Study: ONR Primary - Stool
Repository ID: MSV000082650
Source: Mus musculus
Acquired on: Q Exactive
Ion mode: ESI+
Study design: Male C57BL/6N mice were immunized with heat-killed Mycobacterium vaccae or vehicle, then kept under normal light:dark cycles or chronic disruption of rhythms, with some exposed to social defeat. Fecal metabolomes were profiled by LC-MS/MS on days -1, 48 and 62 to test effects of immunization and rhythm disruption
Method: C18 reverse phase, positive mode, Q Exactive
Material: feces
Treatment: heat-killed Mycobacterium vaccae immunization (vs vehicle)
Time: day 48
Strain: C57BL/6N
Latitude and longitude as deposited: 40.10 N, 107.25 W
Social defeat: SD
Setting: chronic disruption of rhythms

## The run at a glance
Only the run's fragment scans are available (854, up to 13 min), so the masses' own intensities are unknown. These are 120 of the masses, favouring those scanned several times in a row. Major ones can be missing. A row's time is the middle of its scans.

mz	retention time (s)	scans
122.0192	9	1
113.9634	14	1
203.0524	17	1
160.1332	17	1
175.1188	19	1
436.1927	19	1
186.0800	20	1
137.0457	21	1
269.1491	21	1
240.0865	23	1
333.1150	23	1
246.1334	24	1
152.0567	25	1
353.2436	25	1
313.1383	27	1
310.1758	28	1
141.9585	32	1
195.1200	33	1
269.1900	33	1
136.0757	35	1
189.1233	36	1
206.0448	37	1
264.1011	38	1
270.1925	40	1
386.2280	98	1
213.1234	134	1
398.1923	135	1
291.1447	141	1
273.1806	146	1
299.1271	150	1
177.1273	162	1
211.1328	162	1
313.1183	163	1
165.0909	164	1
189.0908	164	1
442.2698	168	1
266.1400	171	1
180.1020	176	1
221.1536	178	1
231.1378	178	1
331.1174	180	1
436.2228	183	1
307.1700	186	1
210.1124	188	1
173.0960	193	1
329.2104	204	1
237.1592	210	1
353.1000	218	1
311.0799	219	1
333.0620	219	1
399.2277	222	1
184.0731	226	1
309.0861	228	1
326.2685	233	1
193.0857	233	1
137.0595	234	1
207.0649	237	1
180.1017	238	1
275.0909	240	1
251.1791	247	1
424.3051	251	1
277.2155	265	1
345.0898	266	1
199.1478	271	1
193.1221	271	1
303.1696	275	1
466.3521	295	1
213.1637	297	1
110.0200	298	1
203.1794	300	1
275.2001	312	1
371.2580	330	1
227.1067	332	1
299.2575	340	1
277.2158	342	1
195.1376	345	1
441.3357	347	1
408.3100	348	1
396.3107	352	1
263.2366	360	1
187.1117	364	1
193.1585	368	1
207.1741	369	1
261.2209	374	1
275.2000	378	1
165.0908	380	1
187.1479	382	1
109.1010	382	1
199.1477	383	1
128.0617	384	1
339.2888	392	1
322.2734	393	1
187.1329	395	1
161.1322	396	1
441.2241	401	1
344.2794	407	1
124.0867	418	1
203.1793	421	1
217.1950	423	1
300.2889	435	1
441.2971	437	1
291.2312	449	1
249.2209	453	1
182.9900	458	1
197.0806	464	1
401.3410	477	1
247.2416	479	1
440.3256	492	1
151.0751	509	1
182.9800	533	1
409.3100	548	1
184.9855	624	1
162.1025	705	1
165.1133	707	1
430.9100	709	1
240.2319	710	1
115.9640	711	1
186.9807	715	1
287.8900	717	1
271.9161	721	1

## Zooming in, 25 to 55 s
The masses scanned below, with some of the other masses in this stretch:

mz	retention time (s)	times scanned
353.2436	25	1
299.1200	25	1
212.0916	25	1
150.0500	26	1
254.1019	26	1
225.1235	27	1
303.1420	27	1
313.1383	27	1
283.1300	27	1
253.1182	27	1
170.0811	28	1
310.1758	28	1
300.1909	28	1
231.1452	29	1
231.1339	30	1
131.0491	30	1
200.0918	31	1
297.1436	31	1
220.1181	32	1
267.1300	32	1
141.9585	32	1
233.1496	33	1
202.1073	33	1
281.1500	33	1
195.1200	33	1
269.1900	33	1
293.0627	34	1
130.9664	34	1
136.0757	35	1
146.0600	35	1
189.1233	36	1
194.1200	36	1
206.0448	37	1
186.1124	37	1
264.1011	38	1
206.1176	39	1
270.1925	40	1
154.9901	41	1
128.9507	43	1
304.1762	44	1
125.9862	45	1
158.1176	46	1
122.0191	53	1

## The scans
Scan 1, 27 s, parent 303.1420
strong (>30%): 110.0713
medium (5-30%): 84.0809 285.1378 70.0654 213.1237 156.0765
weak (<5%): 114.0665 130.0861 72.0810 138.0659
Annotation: Low-mass fragments fit 156.0765 C6H10N3O2+, 110.0713 C5H8N3+, 84.0809 C5H10N+, 70.0654 C4H8N+.

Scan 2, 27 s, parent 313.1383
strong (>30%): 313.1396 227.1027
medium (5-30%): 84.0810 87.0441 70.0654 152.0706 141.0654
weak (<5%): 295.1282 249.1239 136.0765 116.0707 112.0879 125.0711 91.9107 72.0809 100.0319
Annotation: Tentative composition C14H21N2O6+. Confidence 0.64.
Peak assignments: 70.0654: C4H8N+; 72.0809: C4H10N+; 84.0810: C5H10N+; 87.0441: C4H7O2+; 116.0707: C5H10NO2+ loss of C9H11NO4; 125.0711: C6H9N2O+ loss of C8H12O5; 136.0765: C8H10NO+ loss of C6H11NO5; 141.0654: C6H9N2O2+ loss of C8H12O4; 152.0706: C8H10NO2+ loss of C6H11NO4; 227.1027: C10H15N2O4+ loss of C4H6O2; 249.1239: C13H17N2O3+ loss of CH2O2 + H2O; 295.1282: C14H19N2O5+ loss of H2O; 313.1396: C14H21N2O6+ (precursor)

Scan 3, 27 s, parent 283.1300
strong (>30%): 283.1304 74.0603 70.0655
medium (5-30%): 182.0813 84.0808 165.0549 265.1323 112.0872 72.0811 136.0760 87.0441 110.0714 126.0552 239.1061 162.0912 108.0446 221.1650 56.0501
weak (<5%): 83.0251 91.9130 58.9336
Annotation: Low-mass fragments fit 136.0760 C8H10NO+, 126.0552 C6H8NO2+, 112.0872 C5H10N3+, 110.0714 C5H8N3+, 108.0446 C6H6NO+, 87.0441 C4H7O2+, 84.0808 C5H10N+, 74.0603 C3H8NO+, 72.0811 C4H10N+, 70.0655 C4H8N+, 56.0501 C3H6N+.

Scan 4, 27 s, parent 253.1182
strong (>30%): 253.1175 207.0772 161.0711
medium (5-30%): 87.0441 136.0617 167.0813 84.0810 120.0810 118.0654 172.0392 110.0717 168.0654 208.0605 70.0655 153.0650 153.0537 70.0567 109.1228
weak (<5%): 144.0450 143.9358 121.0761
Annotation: C12H17N2O4+; most likely C12H16N2O4 as [M+H]+. No structure assigned. Confidence 0.76.
Peak assignments: 70.0655: C4H8N+ loss of C8H9NO4; 84.0810: C5H10N+ loss of C7H7NO4; 87.0441: C4H7O2+ loss of C8H10N2O2; 118.0654: C8H8N+ loss of C4H9NO4; 120.0810: C8H10N+ loss of C4H7NO4; 121.0761: C7H9N2+ loss of C5H8O4; 144.0450: C9H6NO+; 153.0537: C8H9O3+ loss of C4H8N2O; 153.0650: C7H9N2O2+ loss of C5H8O2; 161.0711: C9H9N2O+ loss of C3H8O3; 167.0813: C8H11N2O2+ loss of C4H6O2; 168.0654: C8H10NO3+ loss of C4H7NO; 172.0392: C10H6NO2+; 207.0772: C10H11N2O3+ loss of C2H6O; 208.0605: C10H10NO4+ loss of C2H7N; 253.1175: C12H17N2O4+ (precursor)

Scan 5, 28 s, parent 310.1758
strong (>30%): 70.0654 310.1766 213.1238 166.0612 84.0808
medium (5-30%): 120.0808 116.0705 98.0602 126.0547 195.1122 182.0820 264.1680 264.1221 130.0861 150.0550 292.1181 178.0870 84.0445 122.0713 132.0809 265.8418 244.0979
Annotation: [M+H]+ of C15H23N3O4; a weak lead is Pro-Pro-Pro, O=C(O)C1CCCN1C(=O)C1CCCN1C(=O)C1CCCN1 or something close to it. Confidence 0.58.
Peak assignments: 70.0654: C4H8N+; 84.0445: C4H6NO+; 84.0808: C5H10N+; 98.0602: C5H8NO+; 116.0705: C5H10NO2+ loss of C10H14N2O2; 120.0808: C8H10N+ loss of C7H14N2O4; 122.0713: C6H8N3+ loss of C9H16O4; 126.0547: C6H8NO2+ loss of C9H16N2O2; 130.0861: C6H12NO2+ loss of C9H12N2O2; 132.0809: C9H10N+ loss of C6H14N2O4; 150.0550: C8H8NO2+ loss of C7H16N2O2; 166.0612: C7H8N3O2+ loss of C8H16O2; 178.0870: C10H12NO2+ loss of C5H12N2O2; 182.0820: C9H12NO3+ loss of C6H12N2O; 195.1122: C10H15N2O2+ loss of C5H9NO2; 213.1238: C10H17N2O3+ loss of C5H7NO; 264.1221: C14H18NO4+ loss of CH6N2; 310.1766: C15H24N3O4+ (precursor)

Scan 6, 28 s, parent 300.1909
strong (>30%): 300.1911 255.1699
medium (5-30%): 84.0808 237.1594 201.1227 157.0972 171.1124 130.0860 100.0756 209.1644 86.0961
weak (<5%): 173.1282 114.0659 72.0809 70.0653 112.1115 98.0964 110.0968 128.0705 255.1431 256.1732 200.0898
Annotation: Tentative composition C14H26N3O4+. A better scan would help confirm this. Confidence 0.72.
Peak assignments: 70.0653: C4H8N+; 72.0809: C4H10N+; 84.0808: C5H10N+; 86.0961: C5H12N+; 98.0964: C6H12N+; 100.0756: C5H10NO+; 110.0968: C7H12N+ loss of C7H14N2O4; 112.1115: C7H14N+ loss of C7H12N2O4; 114.0659: C4H8N3O+ loss of C10H18O3; 128.0705: C6H10NO2+ loss of C8H16N2O2; 130.0860: C6H12NO2+ loss of C8H14N2O2; 157.0972: C7H13N2O2+ loss of C7H13NO2; 171.1124: C8H15N2O2+ loss of C6H11NO2; 173.1282: C8H17N2O2+ loss of C6H9NO2; 201.1227: C9H17N2O3+ loss of C5H9NO; 209.1644: C12H21N2O+ loss of C2H5NO3; 237.1594: C13H21N2O2+ loss of CH5NO2; 255.1699: C13H23N2O3+ loss of CH3NO; 300.1911: C14H26N3O4+ (precursor)

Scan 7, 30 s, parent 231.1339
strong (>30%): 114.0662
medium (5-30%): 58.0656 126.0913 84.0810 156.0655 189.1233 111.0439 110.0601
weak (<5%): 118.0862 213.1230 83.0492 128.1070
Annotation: Tentative composition C10H19N2O4+.

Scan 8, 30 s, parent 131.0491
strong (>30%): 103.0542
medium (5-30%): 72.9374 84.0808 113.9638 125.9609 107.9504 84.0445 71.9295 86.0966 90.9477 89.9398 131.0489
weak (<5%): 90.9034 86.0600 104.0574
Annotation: Precursor loses CO to 103.0542. Low-mass fragments fit 103.0542 C8H7+, 84.0808 C5H10N+.

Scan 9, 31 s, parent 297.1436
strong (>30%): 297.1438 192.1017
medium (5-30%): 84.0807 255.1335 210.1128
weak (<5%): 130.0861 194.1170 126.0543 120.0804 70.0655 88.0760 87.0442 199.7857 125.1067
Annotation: C14H21N2O5+; most likely C14H20N2O5 as [M+H]+. No structure assigned. Confidence 0.83. Class: Carboxylic acids and derivatives.
Peak assignments: 70.0655: C4H8N+; 84.0807: C5H10N+; 87.0442: C4H7O2+; 88.0760: C4H10NO+; 120.0804: C8H10N+ loss of C6H11NO5; 125.1067: C7H13N2+ loss of C7H8O5; 126.0543: C6H8NO2+ loss of C8H13NO3; 130.0861: C6H12NO2+ loss of C8H9NO3; 192.1017: C11H14NO2+ loss of C3H7NO3; 194.1170: C11H16NO2+ loss of C3H5NO3; 210.1128: C11H16NO3+ loss of C3H5NO2; 255.1335: C12H19N2O4+ loss of C2H2O; 297.1438: C14H21N2O5+ (precursor)
Chance of each structure for C14H20N2O5 [M+H]+: CC(=O)NC(CCCCn1cc(O)c(=O)cc1C)C(=O)O (in silico): 0.10; CC(=O)NC(CCCCn1ccc(=O)c(O)c1C)C(=O)O (in silico): 0.05; CC(=O)NC(CCCCNCC(=O)c1ccco1)C(=O)O (in silico): 0.03; something else: 0.82

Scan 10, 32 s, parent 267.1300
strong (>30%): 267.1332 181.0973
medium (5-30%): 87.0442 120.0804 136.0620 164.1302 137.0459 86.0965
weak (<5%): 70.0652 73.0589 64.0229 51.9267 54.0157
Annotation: Low-mass fragments fit 136.0620 C5H6N5+, 87.0442 C4H7O2+, 86.0965 C5H12N+, 70.0652 C4H8N+.

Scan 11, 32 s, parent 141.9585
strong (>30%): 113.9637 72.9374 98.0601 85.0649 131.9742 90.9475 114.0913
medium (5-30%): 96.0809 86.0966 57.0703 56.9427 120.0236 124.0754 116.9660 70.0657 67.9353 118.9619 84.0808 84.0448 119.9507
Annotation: Reads as iron adduct ion (FeC3H4NO2+). Confidence 0.90.

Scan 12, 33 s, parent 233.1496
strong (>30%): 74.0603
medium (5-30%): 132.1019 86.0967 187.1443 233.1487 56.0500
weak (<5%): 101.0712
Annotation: C10H21N2O4+; most likely C10H20N2O4 as [M+H]+. No structure assigned. Confidence 0.99. Class: Carboxylic acids and derivatives.
Peak assignments: 56.0500: C3H6N+ loss of C7H15NO4; 74.0603: C3H8NO+ loss of C7H13NO3; 86.0967: C5H12N+ loss of C5H9NO4; 132.1019: C6H14NO2+ loss of C4H7NO2; 187.1443: C9H19N2O2+ loss of CH2O2; 233.1487: C10H21N2O4+ (precursor)

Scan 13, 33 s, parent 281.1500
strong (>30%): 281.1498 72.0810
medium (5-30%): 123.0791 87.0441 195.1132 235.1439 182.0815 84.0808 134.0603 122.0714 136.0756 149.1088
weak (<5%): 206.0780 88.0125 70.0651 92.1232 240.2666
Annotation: The ion is C14H21N2O4+. Confidence 0.95. Class: Carboxylic acids and derivatives. A better scan would help confirm this.
Peak assignments: 70.0651: C4H8N+; 72.0810: C4H10N+; 84.0808: C5H10N+ loss of C9H11NO4; 87.0441: C4H7O2+ loss of C10H14N2O2; 134.0603: C8H8NO+ loss of C6H13NO3; 136.0756: C8H10NO+ loss of C6H11NO3; 182.0815: C9H12NO3+ loss of C5H9NO; 195.1132: C10H15N2O2+ loss of C4H6O2; 235.1439: C13H19N2O2+ loss of CH2O2; 281.1498: C14H21N2O4+ (precursor)

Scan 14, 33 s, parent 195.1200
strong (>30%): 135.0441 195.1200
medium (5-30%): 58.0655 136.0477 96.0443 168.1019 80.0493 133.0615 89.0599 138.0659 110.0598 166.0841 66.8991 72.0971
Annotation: Unassigned.

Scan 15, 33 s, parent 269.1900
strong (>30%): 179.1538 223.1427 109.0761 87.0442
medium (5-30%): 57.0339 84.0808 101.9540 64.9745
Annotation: Low-mass fragments fit 57.0339 C3H5O+.

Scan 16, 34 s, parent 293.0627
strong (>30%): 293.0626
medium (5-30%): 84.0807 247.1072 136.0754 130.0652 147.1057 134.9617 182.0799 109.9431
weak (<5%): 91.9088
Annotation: Low-mass fragments fit 130.0652 C9H8N+, 84.0807 C5H10N+.

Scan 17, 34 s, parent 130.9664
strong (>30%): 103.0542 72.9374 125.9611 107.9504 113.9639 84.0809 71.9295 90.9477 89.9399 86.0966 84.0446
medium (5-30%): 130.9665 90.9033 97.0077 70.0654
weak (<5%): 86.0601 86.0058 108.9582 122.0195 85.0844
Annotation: Reads as iron adduct ion (FeC2H5NO2+). Confidence 0.97.

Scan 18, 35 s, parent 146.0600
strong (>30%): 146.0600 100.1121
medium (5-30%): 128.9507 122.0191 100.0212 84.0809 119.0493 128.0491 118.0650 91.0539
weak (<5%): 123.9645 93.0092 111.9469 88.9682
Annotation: The ion is C9H8NO+.

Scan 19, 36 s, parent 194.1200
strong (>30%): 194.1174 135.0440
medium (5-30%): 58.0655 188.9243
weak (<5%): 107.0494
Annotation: C11H16NO2+; most likely C11H15NO2 as [M+H]+. No structure assigned. Confidence 0.90.
Peak assignments: 58.0655: C3H8N+ loss of C8H8O2; 135.0440: C8H7O2+ loss of C3H9N; 194.1174: C11H16NO2+ (precursor)
Chance of each structure for C11H15NO2 [M+H]+: Butyl 4-aminobenzoate, CCCCOC(=O)c1ccc(N)cc1: 0.30; pentyl pyridine-4-carboxylate, CCCCCOC(=O)c1ccncc1: 0.07; something else: 0.63

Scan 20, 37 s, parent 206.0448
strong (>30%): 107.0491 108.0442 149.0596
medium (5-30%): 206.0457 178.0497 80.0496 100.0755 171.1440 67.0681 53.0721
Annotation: Tentative composition C10H8NO4+. Confidence 0.88.
Peak assignments: 107.0491: C7H7O+ loss of C3HNO3; 108.0442: C6H6NO+ loss of C4H2O3; 178.0497: C9H8NO3+ loss of CO; 206.0457: C10H8NO4+ (precursor)
Chance of each structure for C10H7NO4 [M+H]+: xanthurenic acid, O=C(O)c1cc(O)c2cccc(O)c2n1: 0.42; something else: 0.58

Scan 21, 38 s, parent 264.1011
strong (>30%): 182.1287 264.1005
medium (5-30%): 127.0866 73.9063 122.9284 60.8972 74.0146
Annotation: Formula candidates: C9H18N3O4S+, score 0.28. Low-mass fragments fit 127.0866 C6H11N2O+.

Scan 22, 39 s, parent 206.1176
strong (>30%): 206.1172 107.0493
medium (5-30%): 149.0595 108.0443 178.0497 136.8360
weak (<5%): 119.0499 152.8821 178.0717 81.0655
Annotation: C12H16NO2+; most likely C12H15NO2 as [M+H]+. No structure assigned. Confidence 0.71.
Peak assignments: 107.0493: C7H7O+ loss of C5H9NO; 108.0443: C6H6NO+ loss of C6H10O; 119.0499: C8H7O+ loss of C4H9NO; 149.0595: C9H9O2+ loss of C3H7N; 206.1172: C12H16NO2+ (precursor)
Chance of each structure for C12H15NO2 [M+H]+: N-cyclopropyl-3-(4-hydroxyphenyl)propanamide, O=C(CCc1ccc(O)cc1)NC1CC1: 0.46; something else: 0.54

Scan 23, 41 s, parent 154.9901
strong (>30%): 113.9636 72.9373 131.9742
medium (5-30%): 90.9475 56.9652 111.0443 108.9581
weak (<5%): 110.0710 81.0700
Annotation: Reads as inorganic or metal-containing ion. Confidence 0.80.

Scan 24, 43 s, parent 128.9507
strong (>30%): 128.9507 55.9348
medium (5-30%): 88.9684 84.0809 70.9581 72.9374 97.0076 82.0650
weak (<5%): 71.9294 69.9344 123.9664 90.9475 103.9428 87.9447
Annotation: Reads as inorganic or metal-containing ion. Confidence 0.80.

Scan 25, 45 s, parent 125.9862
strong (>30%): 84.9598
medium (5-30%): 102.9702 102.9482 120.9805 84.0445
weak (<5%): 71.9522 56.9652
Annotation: Reads as calcium adduct ion (CaC3H4NO2+). Confidence 0.65.

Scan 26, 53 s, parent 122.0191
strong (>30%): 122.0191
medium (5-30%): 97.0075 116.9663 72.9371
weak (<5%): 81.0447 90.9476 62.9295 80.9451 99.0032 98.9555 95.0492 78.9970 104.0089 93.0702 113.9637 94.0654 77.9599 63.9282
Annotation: Unknown.

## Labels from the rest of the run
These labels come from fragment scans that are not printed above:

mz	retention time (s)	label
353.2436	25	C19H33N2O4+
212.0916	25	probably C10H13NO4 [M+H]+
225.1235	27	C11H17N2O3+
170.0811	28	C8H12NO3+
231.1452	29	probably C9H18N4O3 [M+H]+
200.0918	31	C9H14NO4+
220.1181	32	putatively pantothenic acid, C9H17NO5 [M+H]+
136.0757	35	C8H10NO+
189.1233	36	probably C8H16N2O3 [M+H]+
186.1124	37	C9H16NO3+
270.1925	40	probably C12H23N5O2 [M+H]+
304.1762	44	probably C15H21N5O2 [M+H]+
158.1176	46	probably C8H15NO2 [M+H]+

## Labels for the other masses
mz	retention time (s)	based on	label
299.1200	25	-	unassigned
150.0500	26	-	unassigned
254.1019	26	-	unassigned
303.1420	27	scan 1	unassigned
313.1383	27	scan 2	tentatively C14H21N2O6+
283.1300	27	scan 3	unassigned
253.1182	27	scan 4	probably C12H16N2O4 [M+H]+
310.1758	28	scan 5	tentatively Pro-Pro-Pro or an isomer, C15H23N3O4 [M+H]+
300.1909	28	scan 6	tentatively C14H26N3O4+
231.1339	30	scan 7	tentatively C10H19N2O4+
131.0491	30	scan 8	unassigned
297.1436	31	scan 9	probably C14H20N2O5 [M+H]+
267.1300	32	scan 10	unassigned
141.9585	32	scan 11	probably an iron adduct ion
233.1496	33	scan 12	probably C10H20N2O4 [M+H]+
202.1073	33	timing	probably [M+H-H2O]+ of the molecule that gives 220.1181 (putatively pantothenic acid)
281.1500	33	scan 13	probably C14H21N2O4+
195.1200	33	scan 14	unassigned
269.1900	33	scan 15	unassigned
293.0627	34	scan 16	unassigned
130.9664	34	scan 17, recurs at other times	probably an iron adduct ion (perhaps background, or a peak's tail)
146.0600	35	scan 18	probably C9H8NO+
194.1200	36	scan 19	probably C11H15NO2 [M+H]+
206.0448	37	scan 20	tentatively C10H8NO4+
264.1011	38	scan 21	unassigned
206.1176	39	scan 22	probably C12H15NO2 [M+H]+
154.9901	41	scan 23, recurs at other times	probably an inorganic or metal-containing ion (perhaps background, or a peak's tail)
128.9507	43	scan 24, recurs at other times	probably an inorganic or metal-containing ion (perhaps background, or a peak's tail)
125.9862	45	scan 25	probably a calcium adduct ion
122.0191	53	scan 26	unassigned

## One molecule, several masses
- At 32 s, 2 masses probably come from one molecule, putatively pantothenic acid (C9H17NO5): 220.1181 [M+H]+ and 202.1073 [M+H-H2O]+.